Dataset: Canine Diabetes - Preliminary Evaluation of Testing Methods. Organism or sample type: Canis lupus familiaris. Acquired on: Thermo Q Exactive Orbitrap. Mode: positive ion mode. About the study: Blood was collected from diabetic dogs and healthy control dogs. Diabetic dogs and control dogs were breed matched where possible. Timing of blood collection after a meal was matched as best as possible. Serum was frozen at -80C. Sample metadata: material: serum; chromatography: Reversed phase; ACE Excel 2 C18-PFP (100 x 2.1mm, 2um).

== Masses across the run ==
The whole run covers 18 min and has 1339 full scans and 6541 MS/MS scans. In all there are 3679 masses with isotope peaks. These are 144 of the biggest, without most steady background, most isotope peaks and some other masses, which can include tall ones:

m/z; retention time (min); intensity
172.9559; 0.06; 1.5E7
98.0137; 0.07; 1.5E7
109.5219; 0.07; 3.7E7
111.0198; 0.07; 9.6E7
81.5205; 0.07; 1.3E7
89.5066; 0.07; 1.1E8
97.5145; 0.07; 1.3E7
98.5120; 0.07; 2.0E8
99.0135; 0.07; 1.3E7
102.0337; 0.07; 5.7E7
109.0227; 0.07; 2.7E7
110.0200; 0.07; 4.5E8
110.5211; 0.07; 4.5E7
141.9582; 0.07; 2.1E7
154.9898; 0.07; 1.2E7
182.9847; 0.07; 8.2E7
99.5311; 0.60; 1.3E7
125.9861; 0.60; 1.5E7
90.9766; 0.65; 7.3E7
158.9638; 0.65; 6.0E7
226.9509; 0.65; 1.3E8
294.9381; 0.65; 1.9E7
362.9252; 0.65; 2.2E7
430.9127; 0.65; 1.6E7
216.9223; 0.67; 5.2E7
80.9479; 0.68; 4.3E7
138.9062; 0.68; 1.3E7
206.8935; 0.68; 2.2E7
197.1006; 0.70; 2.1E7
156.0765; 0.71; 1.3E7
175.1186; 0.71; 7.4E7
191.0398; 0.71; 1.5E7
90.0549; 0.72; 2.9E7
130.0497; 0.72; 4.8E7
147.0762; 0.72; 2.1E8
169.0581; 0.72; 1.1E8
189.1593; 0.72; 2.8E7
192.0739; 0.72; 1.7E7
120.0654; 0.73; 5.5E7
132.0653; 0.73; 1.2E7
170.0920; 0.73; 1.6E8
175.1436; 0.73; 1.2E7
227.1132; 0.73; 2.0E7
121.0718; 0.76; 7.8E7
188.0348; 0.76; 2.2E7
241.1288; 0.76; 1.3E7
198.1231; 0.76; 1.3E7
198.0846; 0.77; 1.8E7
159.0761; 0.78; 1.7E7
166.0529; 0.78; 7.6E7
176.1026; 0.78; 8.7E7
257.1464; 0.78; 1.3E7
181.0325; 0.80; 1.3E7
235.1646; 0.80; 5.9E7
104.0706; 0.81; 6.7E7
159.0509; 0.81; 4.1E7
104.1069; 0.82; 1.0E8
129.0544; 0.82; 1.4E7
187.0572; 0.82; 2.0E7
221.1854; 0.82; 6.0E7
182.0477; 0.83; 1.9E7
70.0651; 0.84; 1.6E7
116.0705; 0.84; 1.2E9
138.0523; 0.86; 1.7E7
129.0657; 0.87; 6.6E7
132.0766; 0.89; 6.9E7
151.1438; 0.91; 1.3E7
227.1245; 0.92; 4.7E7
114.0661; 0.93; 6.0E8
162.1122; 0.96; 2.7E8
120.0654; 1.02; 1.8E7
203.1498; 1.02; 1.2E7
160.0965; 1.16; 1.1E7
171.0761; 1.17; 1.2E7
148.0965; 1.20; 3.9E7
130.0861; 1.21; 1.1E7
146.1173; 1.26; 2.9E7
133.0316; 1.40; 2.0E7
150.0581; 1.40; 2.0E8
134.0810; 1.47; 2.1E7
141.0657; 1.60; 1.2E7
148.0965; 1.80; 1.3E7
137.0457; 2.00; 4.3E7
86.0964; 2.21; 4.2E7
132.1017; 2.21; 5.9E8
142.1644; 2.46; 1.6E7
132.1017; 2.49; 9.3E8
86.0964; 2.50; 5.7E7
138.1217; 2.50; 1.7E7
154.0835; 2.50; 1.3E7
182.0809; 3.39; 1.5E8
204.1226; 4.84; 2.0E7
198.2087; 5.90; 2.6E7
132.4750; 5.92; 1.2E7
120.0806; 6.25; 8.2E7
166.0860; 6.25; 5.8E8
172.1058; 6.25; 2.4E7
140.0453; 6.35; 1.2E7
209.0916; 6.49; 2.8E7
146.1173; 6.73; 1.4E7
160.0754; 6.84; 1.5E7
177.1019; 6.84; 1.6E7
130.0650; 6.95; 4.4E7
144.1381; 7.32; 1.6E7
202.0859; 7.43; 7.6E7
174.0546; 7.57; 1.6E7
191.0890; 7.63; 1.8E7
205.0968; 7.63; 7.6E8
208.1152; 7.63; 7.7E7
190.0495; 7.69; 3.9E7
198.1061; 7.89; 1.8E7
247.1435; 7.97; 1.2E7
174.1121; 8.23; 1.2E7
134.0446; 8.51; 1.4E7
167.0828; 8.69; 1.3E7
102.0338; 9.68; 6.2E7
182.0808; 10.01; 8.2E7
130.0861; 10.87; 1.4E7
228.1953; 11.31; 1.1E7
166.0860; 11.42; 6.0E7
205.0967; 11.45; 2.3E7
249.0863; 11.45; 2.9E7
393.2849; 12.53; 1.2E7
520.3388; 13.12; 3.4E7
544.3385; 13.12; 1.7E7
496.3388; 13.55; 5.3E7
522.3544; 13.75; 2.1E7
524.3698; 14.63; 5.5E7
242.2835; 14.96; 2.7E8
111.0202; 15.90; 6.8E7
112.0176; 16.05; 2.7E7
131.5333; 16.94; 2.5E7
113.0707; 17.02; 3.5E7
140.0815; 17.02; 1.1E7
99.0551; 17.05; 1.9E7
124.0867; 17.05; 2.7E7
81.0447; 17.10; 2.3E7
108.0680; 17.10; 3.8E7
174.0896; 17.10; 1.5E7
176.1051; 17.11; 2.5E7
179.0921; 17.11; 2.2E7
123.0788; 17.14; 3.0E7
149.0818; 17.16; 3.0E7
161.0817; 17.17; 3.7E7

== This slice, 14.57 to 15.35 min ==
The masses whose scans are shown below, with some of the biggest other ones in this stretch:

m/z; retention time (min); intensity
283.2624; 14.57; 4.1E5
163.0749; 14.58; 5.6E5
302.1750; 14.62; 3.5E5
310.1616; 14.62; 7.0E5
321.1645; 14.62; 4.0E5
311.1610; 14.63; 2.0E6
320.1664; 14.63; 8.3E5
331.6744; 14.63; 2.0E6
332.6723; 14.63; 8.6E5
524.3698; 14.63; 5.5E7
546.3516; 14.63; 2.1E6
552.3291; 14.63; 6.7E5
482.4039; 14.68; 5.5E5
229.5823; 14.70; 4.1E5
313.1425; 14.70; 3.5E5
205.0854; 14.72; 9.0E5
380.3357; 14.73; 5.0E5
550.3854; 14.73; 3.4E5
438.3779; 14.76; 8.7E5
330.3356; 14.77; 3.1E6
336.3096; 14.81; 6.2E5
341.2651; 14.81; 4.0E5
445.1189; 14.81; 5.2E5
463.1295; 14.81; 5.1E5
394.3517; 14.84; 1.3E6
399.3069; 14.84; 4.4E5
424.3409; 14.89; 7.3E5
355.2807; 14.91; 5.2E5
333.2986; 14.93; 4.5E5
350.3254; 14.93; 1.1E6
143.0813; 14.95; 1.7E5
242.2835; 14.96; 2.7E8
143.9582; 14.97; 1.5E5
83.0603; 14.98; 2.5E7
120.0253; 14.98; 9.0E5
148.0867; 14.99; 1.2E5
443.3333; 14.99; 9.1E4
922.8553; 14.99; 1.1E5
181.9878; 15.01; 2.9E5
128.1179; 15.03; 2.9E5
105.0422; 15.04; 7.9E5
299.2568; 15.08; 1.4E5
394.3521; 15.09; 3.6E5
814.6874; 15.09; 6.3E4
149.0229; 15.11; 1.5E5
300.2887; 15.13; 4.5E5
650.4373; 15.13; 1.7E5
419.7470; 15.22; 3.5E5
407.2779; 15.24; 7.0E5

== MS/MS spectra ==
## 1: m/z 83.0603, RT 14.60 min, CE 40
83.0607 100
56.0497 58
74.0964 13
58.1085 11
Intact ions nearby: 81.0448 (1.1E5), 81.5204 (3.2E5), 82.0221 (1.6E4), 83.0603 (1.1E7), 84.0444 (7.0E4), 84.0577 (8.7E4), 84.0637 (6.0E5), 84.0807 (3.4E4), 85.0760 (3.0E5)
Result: Likely formula C4H6N2 ([M+H]+, ion C4H7N2+).
Ranked candidates for C4H6N2 [M+H]+: Fomepizole, Cc1cn[nH]c1 0.21 | 4-methylimidazole, Cc1cnc[nH]1 0.07 | other 0.72
Peak assignments: 83.0607 C4H7N2+ precursor | 56.0497 C3H6N+ loss of HCN

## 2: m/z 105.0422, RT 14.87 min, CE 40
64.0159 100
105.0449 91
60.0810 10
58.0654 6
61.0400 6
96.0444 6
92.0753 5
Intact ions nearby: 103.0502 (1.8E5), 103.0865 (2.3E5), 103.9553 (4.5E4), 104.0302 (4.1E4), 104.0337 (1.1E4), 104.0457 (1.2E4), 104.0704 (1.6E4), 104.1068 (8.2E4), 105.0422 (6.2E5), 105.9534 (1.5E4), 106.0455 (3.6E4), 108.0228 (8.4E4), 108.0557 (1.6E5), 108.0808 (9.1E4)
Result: No confident formula. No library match.

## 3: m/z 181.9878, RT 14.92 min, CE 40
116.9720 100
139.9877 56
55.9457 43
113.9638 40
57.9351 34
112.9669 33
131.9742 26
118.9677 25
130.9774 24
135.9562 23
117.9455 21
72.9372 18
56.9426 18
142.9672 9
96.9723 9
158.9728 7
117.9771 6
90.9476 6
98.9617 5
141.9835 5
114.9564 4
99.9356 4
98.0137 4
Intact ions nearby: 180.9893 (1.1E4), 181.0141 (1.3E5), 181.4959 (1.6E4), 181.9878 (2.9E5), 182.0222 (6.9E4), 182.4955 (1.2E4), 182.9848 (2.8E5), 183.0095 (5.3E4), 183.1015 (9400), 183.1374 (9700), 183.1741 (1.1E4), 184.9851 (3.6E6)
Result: Likely inorganic or metal-containing ion.

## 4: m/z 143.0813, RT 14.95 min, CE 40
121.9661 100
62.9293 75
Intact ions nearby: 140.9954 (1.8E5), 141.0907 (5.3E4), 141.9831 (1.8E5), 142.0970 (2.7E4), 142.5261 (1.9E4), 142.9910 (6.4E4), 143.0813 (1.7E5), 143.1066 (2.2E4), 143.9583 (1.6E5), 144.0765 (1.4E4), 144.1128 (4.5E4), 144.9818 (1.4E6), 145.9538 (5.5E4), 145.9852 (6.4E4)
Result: Best ion formula, uncertain: C6H11N2O2+. Much of the strong signal is not assigned to this ion.

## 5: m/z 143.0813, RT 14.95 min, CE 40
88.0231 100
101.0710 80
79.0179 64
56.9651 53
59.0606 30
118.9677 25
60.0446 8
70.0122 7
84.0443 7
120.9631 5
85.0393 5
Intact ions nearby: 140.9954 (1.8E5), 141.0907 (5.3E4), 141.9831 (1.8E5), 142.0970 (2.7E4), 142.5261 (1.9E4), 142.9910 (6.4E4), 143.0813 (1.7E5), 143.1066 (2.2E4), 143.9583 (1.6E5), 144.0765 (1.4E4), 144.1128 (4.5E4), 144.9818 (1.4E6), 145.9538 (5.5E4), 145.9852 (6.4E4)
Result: Likely formula C6H10N2O2 ([M+H]+, ion C6H11N2O2+). Much of the strong signal is not assigned to this ion.

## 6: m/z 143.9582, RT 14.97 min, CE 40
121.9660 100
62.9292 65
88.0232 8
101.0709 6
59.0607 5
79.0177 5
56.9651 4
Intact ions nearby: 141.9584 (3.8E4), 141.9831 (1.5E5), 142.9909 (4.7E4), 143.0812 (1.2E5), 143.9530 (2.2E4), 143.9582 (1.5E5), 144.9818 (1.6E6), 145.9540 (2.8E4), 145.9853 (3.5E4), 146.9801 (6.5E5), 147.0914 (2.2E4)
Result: No confident formula. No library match.

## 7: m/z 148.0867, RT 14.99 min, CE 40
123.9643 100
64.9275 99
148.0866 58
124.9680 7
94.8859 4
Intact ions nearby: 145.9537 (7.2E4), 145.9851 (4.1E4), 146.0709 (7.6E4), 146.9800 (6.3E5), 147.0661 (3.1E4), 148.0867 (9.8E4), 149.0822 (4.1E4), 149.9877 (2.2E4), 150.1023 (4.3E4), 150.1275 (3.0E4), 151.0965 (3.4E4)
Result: Best ion formula, uncertain: C8H10N3+. A better scan would help confirm this. Much of the strong signal is not assigned to this ion.

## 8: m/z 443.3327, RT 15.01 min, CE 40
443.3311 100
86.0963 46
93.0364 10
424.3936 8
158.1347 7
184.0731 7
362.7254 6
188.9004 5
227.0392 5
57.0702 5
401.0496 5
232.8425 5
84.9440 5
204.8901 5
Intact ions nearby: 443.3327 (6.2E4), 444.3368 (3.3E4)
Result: No confident formula. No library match.

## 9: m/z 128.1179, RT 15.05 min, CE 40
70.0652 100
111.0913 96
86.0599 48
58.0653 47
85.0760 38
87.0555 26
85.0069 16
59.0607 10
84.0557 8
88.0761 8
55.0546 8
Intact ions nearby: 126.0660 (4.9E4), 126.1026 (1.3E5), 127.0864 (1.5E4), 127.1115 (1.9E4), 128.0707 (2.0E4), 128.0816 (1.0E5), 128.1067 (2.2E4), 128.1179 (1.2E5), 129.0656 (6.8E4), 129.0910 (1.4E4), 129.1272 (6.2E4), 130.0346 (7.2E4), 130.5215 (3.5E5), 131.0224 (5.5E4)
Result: Likely formula C6H13N3 ([M+H]+, ion C6H14N3+). The spectrum may be mixed.
Ranked candidates for C6H13N3 [M+H]+: 2-(2-methyl-4,5-dihydroimidazol-1-yl)ethanamine, CC1=NCCN1CCN 0.23 | (2-methyl-1,4,5,6-tetrahydropyrimidin-6-yl)methanamine, CC1=NCCC(CN)N1 0.06 | 2,6-dimethyl-1,4,5,6-tetrahydropyrimidin-4-amine, CC1=NC(N)CC(C)N1 0.04 | other 0.67
Peak assignments: 111.0913 C6H11N2+ loss of NH3 | 85.0760 C4H9N2+ loss of C2H5N | 84.0557 C3H6N3+ loss of C3H8 | 70.0652 C4H8N+ loss of C2H6N2 | 59.0607 C2H7N2+ loss of C4H7N | 58.0653 C3H8N+ loss of C3H6N2 | 55.0546 C4H7+ loss of C2H7N3

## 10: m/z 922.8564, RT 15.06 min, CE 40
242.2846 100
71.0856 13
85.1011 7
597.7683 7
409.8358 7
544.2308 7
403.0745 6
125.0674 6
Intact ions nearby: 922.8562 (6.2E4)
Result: No confident formula. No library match.

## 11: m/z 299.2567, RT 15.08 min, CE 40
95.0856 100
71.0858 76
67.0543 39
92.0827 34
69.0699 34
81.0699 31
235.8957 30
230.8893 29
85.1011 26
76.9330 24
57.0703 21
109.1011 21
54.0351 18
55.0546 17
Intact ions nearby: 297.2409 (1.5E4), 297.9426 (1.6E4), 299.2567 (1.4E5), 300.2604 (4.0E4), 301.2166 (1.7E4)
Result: Best ion formula, uncertain: C18H35O3+.
Peak assignments: 109.1011 C8H13+ | 95.0856 C7H11+ | 85.1011 C6H13+ | 81.0699 C6H9+ | 71.0858 C5H11+ | 69.0699 C5H9+ | 67.0543 C5H7+ | 57.0703 C4H9+ | 55.0546 C4H7+

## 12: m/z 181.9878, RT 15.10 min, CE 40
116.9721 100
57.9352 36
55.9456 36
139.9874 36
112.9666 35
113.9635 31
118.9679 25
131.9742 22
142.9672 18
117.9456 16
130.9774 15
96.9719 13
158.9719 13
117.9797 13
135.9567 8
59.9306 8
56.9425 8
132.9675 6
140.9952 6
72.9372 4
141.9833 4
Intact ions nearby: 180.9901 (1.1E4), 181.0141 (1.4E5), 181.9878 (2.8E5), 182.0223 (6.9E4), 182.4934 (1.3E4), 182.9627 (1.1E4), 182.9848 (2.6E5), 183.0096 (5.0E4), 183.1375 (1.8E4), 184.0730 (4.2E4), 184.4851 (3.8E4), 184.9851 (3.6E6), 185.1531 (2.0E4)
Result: Likely inorganic or metal-containing ion.

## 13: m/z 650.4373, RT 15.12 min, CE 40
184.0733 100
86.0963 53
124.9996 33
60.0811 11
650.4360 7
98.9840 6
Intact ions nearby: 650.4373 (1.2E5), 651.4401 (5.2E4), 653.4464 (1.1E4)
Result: Likely the lipid PC 25:1;O (C33H65NO9P, [M]+).
Peak assignments: 650.4360 C33H65NO9P+ precursor | 184.0733 C5H15NO4P+ | 124.9996 C2H6O4P+ | 98.9840 H4O4P+ | 86.0963 C5H12N+ | 60.0811 C3H10N+

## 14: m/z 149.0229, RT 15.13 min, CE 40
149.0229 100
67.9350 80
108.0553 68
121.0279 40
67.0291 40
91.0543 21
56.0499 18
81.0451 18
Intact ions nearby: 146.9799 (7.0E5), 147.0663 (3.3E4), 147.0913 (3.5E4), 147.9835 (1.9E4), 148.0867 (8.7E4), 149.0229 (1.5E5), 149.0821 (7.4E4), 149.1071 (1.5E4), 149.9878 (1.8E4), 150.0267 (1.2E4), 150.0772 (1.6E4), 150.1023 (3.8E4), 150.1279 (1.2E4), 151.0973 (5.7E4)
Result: Composition C8H5O3+; not identified further. A better scan would help confirm this.

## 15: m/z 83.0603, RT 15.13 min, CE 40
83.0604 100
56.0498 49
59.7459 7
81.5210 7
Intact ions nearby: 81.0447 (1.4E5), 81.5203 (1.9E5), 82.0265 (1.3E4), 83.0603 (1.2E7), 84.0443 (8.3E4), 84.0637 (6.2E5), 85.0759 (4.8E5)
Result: Likely formula C4H6N2 ([M+H]+, ion C4H7N2+). A better scan would help confirm this.
Ranked candidates for C4H6N2 [M+H]+: Fomepizole, Cc1cn[nH]c1 0.14 | 2-(aziridin-1-yl)acetonitrile, N#CCN1CC1 0.06 | 2-aminobut-3-enenitrile, C=CC(N)C#N 0.06 | 4-methylimidazole, Cc1cnc[nH]1 0.03 | other 0.71
Peak assignments: 83.0604 C4H7N2+ precursor | 56.0498 C3H6N+ loss of HCN

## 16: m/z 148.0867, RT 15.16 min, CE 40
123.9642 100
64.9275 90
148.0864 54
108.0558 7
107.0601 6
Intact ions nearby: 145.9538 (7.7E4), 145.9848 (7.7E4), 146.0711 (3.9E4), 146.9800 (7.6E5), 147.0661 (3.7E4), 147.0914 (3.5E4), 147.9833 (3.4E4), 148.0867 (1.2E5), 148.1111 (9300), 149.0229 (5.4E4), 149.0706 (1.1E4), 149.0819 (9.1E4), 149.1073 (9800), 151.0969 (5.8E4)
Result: Likely inorganic or metal-containing ion.

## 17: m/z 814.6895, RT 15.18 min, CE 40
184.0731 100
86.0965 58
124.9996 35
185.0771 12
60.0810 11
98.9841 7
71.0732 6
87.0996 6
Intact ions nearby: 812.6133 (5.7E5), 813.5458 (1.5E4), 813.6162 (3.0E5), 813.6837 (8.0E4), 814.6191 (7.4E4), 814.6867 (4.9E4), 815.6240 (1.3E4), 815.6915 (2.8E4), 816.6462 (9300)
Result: No confident formula. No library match. The spectrum may be mixed.

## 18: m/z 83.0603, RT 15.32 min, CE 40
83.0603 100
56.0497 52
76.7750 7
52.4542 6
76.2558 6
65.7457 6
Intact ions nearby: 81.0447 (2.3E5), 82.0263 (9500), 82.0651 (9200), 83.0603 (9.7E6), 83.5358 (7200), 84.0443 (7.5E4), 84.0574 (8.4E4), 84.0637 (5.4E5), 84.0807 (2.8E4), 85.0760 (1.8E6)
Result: Likely formula C4H6N2 ([M+H]+, ion C4H7N2+). A better scan would help confirm this.
Ranked candidates for C4H6N2 [M+H]+: Fomepizole, Cc1cn[nH]c1 0.14 | 2-(aziridin-1-yl)acetonitrile, N#CCN1CC1 0.06 | 2-aminobut-3-enenitrile, C=CC(N)C#N 0.06 | 4-methylimidazole, Cc1cnc[nH]1 0.03 | other 0.71
Peak assignments: 83.0603 C4H7N2+ precursor | 56.0497 C3H6N+ loss of HCN

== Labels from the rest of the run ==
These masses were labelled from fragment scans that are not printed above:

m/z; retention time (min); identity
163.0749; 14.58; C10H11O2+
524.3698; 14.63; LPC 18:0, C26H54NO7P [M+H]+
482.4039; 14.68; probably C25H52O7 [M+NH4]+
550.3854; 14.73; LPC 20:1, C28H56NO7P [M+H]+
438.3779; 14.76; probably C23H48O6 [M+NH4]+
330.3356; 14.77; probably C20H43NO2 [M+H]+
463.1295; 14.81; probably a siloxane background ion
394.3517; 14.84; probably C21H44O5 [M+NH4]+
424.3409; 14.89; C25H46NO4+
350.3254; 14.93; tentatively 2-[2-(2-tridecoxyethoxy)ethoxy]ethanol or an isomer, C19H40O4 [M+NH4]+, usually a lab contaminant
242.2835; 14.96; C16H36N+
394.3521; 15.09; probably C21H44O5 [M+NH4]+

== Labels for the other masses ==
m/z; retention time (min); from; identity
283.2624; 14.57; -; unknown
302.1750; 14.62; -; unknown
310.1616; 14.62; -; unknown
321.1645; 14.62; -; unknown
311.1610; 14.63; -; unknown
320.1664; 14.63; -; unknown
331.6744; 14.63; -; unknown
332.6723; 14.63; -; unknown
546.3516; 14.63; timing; probably [M+Na]+ of the molecule that gives 524.3698 (LPC 18:0)
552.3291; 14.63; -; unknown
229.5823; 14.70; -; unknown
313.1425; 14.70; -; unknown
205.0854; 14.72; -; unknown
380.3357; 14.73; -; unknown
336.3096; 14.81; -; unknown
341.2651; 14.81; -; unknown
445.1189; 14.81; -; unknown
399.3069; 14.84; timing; probably [M+Na]+ of the molecule that gives 394.3517 (C21H44O5)
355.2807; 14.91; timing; probably [M+Na]+ of the molecule that gives 350.3254 (tentatively 2-[2-(2-tridecoxyethoxy)ethoxy]ethanol or an isomer), usually a lab contaminant
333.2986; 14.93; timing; probably [M+H]+ of the molecule that gives 350.3254 (tentatively 2-[2-(2-tridecoxyethoxy)ethoxy]ethanol or an isomer), usually a lab contaminant
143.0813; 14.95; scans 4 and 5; probably C6H10N2O2 [M+H]+ (the spectrum may be mixed)
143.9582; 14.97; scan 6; unknown
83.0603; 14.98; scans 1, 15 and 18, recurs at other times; probably C4H6N2 [M+H]+ (perhaps background, or a peak's tail)
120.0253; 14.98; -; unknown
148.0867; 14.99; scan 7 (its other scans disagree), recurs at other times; tentatively C8H10N3+ (the spectrum may be mixed) (perhaps background, or a peak's tail)
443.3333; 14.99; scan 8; unknown
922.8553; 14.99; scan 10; unknown
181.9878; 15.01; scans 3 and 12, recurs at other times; probably an inorganic or metal-containing ion (perhaps background, or a peak's tail)
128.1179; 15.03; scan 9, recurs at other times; probably C6H13N3 [M+H]+ (the spectrum may be mixed) (perhaps background, or a peak's tail)
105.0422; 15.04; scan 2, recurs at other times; unknown (perhaps background, or a peak's tail)
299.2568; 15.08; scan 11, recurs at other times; tentatively C18H35O3+ (perhaps background, or a peak's tail)
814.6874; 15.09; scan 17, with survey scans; probably an isotope peak of 813.6841
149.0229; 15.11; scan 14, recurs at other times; probably C8H5O3+ (perhaps background, or a peak's tail)
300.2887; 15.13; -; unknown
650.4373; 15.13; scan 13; likely PC 25:1;O, C33H65NO9P [M]+
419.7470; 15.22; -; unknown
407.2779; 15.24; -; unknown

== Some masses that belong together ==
- At 14.63 min, 2 masses probably come from one molecule, LPC 18:0 (C26H54NO7P): 524.3698 [M+H]+ and 546.3516 [M+Na]+.
- At 14.84 min, 2 masses probably come from one molecule, C21H44O5: 394.3517 [M+NH4]+ and 399.3069 [M+Na]+.
- At 14.93 min, 3 masses probably come from one molecule, tentatively 2-[2-(2-tridecoxyethoxy)ethoxy]ethanol or an isomer (C19H40O4), usually a lab contaminant: 350.3254 [M+NH4]+, 333.2986 [M+H]+ and 355.2807 [M+Na]+.